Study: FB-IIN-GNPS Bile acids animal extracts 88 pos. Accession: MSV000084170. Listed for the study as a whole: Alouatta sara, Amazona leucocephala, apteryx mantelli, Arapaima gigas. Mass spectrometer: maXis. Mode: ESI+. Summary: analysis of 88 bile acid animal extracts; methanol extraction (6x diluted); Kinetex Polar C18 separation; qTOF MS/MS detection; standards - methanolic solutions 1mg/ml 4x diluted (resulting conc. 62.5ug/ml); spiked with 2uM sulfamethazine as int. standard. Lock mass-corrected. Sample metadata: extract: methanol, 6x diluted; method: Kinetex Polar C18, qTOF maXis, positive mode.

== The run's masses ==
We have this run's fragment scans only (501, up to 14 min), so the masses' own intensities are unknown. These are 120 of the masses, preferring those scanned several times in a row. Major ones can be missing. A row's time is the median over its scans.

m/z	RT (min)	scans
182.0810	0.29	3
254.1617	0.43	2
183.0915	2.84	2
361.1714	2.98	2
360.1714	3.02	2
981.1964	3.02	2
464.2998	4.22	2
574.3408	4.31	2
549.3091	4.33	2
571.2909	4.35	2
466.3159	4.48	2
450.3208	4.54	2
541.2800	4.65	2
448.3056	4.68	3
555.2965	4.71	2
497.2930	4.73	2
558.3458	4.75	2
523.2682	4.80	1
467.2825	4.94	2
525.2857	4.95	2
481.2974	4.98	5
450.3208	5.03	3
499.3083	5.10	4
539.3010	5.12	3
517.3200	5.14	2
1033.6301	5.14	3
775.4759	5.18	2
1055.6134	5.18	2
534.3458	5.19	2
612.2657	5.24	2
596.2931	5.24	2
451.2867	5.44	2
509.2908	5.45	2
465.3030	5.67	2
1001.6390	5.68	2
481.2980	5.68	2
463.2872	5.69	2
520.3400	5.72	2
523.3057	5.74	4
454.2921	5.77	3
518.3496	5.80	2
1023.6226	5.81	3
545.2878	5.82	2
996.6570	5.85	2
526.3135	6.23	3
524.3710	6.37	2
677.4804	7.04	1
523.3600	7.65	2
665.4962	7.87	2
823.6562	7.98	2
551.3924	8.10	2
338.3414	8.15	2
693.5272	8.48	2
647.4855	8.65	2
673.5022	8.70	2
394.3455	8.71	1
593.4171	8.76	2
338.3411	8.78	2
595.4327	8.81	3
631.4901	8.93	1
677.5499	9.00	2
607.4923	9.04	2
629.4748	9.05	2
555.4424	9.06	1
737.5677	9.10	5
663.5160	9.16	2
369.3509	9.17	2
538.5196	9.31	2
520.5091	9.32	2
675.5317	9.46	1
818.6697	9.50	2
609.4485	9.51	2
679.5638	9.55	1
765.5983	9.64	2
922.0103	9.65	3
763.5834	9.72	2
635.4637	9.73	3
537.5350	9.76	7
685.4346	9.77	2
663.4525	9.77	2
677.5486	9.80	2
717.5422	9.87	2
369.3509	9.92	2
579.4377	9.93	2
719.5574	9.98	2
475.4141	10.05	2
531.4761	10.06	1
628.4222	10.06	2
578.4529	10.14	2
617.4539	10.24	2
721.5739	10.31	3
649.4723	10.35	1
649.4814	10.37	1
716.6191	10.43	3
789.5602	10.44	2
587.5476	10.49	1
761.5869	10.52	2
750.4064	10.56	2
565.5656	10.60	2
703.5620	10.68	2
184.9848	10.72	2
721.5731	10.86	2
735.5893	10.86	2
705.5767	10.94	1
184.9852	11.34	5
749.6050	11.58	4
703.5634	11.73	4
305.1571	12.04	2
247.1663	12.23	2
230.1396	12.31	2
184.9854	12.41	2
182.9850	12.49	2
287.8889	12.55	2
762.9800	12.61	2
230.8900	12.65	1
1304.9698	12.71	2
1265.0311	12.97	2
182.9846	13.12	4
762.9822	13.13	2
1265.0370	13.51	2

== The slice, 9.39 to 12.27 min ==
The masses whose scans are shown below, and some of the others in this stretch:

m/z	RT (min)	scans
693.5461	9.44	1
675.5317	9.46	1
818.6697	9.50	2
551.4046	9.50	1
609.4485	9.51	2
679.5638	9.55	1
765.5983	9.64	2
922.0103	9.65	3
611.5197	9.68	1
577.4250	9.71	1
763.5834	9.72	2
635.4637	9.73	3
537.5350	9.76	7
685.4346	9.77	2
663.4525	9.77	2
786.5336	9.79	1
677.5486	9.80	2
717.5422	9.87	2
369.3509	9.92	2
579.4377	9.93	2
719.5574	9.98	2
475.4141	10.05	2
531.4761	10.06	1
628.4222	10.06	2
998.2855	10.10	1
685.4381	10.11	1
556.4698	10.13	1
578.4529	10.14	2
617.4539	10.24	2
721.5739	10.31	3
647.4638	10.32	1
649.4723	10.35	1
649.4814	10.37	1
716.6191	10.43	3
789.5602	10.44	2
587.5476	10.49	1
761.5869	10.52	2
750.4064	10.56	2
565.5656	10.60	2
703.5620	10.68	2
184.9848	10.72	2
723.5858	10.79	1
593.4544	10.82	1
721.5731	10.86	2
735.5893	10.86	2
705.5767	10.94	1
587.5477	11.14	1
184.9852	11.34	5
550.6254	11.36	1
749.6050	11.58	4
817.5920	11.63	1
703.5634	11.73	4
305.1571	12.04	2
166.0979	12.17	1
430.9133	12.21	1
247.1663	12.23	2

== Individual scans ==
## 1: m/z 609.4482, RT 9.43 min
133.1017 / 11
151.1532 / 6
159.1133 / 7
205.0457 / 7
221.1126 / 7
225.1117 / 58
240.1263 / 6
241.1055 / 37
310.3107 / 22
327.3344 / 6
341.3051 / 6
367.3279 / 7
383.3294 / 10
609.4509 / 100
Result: Low-mass fragments fit 133.1017 C10H13+.

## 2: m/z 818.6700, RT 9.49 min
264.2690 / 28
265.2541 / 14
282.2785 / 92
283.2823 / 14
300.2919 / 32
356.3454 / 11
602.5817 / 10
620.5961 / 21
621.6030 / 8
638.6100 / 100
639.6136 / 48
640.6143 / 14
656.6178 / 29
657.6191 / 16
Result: Fragments: 656.6178 C40H82NO5+, 638.6100 C40H80NO4+, 282.2785 C18H36NO+. Likely formula C46H91NO10 ([M+H]+, ion C46H92NO10+). Likely class: Sphingolipids.

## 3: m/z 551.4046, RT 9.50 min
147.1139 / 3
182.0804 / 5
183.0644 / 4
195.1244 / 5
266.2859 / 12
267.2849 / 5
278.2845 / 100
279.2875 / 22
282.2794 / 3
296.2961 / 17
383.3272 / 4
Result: Tentative formulas, best first: C31H55N2O6+, score 0.25.

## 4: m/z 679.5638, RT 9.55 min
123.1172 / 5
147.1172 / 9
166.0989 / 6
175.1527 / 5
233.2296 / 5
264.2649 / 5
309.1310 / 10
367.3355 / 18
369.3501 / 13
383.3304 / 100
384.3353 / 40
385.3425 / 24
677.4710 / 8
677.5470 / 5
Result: Low-mass fragments fit 147.1172 C11H15+, 123.1172 C9H15+.

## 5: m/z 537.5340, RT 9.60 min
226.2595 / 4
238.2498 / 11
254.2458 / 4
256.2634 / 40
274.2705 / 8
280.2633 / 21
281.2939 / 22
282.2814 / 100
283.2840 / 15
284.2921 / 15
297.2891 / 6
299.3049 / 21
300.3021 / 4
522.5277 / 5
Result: Ion formula C34H69N2O2+; adduct and structure open. This scan alone may not settle the call.

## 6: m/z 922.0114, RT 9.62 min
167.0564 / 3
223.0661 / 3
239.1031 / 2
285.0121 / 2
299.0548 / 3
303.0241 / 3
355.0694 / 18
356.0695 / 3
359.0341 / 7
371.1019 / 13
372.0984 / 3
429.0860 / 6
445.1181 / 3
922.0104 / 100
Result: Reads as siloxane background ion.

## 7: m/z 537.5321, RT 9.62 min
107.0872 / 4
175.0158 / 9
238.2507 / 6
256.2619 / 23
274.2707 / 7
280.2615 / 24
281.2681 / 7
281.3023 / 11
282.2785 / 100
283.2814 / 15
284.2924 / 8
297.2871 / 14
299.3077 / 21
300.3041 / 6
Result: Ion formula probably C34H69N2O2+. This scan alone may not settle the call.

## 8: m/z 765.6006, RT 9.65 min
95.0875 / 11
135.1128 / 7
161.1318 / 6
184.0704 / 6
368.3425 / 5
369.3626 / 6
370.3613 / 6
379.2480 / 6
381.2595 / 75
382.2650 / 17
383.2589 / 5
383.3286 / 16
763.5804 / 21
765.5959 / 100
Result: Low-mass fragments fit 161.1318 C12H17+, 135.1128 C5H15N2O2+.

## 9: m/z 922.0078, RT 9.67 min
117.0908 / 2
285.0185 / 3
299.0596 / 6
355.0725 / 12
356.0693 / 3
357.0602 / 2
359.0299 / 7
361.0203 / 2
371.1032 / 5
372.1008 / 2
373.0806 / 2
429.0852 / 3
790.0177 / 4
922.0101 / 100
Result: Reads as siloxane background ion.

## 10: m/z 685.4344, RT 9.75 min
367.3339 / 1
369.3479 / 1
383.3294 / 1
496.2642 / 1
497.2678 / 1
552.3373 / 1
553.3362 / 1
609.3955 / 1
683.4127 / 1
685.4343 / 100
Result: Ion formula probably C42H63NaO4P+. This ion alone may not settle the call.

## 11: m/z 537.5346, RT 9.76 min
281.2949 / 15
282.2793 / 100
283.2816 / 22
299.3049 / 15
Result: Assigned ions: 299.3049 C18H39N2O+, 282.2793 C18H36NO+. Tentatively N-[2-(hexadecanoylamino)ethyl]hexadecanamide, CCCCCCCCCCCCCCCC(=O)NCCNC(=O)CCCCCCCCCCCCCCC or a related isomer (C34H68N2O2, [M+H]+). Likely class: Fatty Acyls.

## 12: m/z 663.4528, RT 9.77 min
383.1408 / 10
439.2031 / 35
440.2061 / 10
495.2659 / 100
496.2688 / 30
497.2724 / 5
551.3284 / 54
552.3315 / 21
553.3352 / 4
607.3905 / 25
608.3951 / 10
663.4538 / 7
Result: Neutral formula C42H63O4P ([M+H]+); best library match Tris(2,4-di-tert-butylphenyl)phosphate, SMILES CC(C)(C)c1ccc(OP(=O)(Oc2ccc(C(C)(C)C)cc2C(C)(C)C)Oc2ccc(C(C)(C)C)cc2C(C)(C)C)c(C(C)(C)C)c1. (Organic phosphoric acids and derivatives)

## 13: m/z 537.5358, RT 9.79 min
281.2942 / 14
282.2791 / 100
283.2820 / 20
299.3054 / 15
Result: Assigned product ions: 299.3054 C18H39N2O+, 282.2791 C18H36NO+, 281.2942 C18H37N2+. Tentatively N-[2-(hexadecanoylamino)ethyl]hexadecanamide, CCCCCCCCCCCCCCCC(=O)NCCNC(=O)CCCCCCCCCCCCCCC or a related isomer (C34H68N2O2, [M+H]+). Likely class: Fatty Acyls.

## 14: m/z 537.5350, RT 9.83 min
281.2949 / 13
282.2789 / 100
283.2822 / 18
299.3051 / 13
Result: Assigned ions: 299.3051 C18H39N2O+, 282.2789 C18H36NO+, 281.2949 C18H37N2+. Tentatively N-[2-(hexadecanoylamino)ethyl]hexadecanamide, CCCCCCCCCCCCCCCC(=O)NCCNC(=O)CCCCCCCCCCCCCCC or a related isomer (C34H68N2O2, [M+H]+). Likely class: Fatty Acyls.

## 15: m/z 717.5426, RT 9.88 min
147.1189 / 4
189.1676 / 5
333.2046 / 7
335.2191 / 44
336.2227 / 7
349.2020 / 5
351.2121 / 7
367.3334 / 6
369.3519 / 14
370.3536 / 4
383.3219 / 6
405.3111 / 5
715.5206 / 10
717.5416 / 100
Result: Fragment formulas: 369.3519 C27H45+, 351.2121 C27H27+, 335.2191 C18H32NaO4+. Ion formula probably C45H74NaO5+.

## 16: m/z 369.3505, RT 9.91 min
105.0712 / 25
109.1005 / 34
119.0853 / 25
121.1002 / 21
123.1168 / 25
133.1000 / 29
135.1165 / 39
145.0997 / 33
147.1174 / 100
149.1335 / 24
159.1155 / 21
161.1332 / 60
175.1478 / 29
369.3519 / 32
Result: Likely formula C27H48O2 ([M+H-2H2O]+, ion C27H45+). Likely class: Steroids and steroid derivatives.
Possible structures for C27H48O2 [M+H-2H2O]+ (probability): 5-beta-cholestan-3-beta,6-beta-diol, CC(C)CCCC(C)C1CCC2C3CC(O)C4CC(O)CCC4(C)C3CCC12C (0.13); CC(C)CCCC(C)C1CCC2C3CCC4CC(O)CC(O)C4(C)C3CCC12C (0.06); 5beta-cholestane-3alpha,7alpha-diol, CC(C)CCCC(C)C1CCC2C3C(O)CC4CC(O)CCC4(C)C3CCC12C (0.05); 5alpha-Hydroxycholesterol, CC(C)CCCC(C)C1CCC2C3CCC4(O)CC(O)CCC4(C)C3CCC12C (0.05); other (0.71)

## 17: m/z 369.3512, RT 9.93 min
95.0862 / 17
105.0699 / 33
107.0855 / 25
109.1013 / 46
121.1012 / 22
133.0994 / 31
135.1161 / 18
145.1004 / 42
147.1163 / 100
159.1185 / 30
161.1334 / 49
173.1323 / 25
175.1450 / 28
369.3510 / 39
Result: Fragment formulas: 161.1334 C12H17+, 147.1163 C11H15+, 109.1013 C8H13+. Ion formula C27H45+; adduct and structure open. Likely class: Steroids and steroid derivatives.

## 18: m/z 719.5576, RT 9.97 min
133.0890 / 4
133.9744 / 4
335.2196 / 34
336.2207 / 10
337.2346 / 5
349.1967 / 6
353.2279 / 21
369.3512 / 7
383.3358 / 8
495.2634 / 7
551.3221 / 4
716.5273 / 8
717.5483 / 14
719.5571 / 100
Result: No annotation.

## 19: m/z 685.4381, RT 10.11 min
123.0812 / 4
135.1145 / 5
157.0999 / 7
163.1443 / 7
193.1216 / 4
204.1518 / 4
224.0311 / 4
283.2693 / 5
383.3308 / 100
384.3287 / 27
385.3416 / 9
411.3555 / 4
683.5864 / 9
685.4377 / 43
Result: Reads as siloxane background ion. This scan alone may not settle the call.

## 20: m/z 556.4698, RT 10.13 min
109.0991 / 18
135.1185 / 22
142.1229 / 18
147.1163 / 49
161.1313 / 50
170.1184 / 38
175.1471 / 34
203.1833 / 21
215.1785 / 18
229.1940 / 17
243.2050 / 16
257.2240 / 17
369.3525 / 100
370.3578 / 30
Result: Low-mass fragments fit 147.1163 C11H15+, 142.1229 C8H16NO+.

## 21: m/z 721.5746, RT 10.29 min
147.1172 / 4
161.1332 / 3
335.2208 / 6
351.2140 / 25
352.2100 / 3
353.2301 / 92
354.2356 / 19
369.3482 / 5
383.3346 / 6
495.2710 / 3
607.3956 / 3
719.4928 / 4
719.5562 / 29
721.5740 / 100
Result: Ion formula probably C45H78NaO5+. This ion alone may not settle the call.

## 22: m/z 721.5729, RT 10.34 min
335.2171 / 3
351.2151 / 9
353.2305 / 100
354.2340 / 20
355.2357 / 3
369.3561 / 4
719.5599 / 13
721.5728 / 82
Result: Ion formula probably C45H78NaO5+. This ion alone may not settle the call.

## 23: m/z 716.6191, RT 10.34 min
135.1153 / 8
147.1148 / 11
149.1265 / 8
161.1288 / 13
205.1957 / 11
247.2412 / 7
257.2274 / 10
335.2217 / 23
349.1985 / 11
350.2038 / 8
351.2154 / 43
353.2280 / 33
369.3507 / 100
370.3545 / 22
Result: Assigned ions: 369.3507 C27H45+, 351.2154 C20H31O5+, 335.2217 C20H31O4+, 205.1957 C15H25+. Ion formula probably C45H82NO5+.

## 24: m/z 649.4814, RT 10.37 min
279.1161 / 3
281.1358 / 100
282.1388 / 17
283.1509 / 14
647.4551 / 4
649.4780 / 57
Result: Tentative formulas, best first: C34H69N2O7S+, score 0.14.

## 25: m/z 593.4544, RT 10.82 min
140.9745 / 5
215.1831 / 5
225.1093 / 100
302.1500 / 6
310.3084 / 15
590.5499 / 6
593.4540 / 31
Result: Likely formula C37H62O4 ([M+Na]+, ion C37H62NaO4+).

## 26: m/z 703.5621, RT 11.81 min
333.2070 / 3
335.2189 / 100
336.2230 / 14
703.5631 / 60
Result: Tentatively the lipid CE 18:2;O2 (C45H76O4, [M+Na]+).

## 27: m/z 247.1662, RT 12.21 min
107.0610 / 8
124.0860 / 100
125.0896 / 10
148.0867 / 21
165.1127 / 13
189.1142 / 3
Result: Ion formula C12H19N6+; adduct and structure open. This ion alone may not settle the call.

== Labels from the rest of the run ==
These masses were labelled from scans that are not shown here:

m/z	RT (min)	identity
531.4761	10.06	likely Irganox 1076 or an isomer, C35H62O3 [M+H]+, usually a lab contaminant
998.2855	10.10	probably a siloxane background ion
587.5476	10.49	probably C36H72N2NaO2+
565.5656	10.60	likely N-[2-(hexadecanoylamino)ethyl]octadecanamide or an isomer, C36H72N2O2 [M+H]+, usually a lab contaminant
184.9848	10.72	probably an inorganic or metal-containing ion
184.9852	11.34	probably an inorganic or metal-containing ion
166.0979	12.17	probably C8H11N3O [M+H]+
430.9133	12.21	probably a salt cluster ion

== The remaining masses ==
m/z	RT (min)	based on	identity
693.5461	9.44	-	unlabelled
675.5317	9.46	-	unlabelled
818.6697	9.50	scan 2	probably C46H91NO10 [M+H]+
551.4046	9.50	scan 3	unlabelled
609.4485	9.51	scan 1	unlabelled
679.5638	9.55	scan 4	unlabelled
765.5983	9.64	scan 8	unlabelled
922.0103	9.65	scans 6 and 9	probably a siloxane background ion
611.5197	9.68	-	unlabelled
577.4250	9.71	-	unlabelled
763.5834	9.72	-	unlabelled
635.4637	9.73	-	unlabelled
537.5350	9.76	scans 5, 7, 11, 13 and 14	tentatively N-[2-(hexadecanoylamino)ethyl]hexadecanamide or an isomer, C34H68N2O2 [M+H]+, usually a lab contaminant
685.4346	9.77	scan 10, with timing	probably [M+Na]+ of the molecule that gives 663.4525 (putatively Tris(2,4-di-tert-butylphenyl)phosphate), usually a lab contaminant
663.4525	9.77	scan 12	putatively Tris(2,4-di-tert-butylphenyl)phosphate, C42H63O4P [M+H]+, usually a lab contaminant
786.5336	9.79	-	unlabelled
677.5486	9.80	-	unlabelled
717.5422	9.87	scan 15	tentatively C45H74NaO5+
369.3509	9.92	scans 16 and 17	probably C27H48O2 [M+H-2H2O]+
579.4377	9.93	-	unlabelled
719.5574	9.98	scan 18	unlabelled
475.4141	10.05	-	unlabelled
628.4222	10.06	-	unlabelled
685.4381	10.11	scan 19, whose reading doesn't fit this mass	unlabelled
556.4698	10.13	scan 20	unlabelled
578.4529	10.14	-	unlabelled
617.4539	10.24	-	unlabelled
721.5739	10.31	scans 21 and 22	tentatively C45H78NaO5+
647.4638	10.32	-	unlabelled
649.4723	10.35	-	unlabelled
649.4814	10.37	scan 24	unlabelled
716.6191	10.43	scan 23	tentatively C45H82NO5+
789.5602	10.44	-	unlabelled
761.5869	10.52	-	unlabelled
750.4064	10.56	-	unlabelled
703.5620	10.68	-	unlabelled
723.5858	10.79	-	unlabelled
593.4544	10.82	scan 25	probably C37H62O4 [M+Na]+
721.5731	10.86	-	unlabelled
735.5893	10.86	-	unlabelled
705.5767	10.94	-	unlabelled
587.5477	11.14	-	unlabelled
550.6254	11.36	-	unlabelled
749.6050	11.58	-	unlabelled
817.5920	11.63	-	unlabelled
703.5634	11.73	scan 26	tentatively CE 18:2;O2, C45H76O4 [M+Na]+
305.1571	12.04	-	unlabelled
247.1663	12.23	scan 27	probably C12H19N6+

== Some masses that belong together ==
- At 9.77 min, 2 masses probably come from one molecule, putatively Tris(2,4-di-tert-butylphenyl)phosphate (C42H63O4P), usually a lab contaminant: 663.4525 [M+H]+ and 685.4346 [M+Na]+.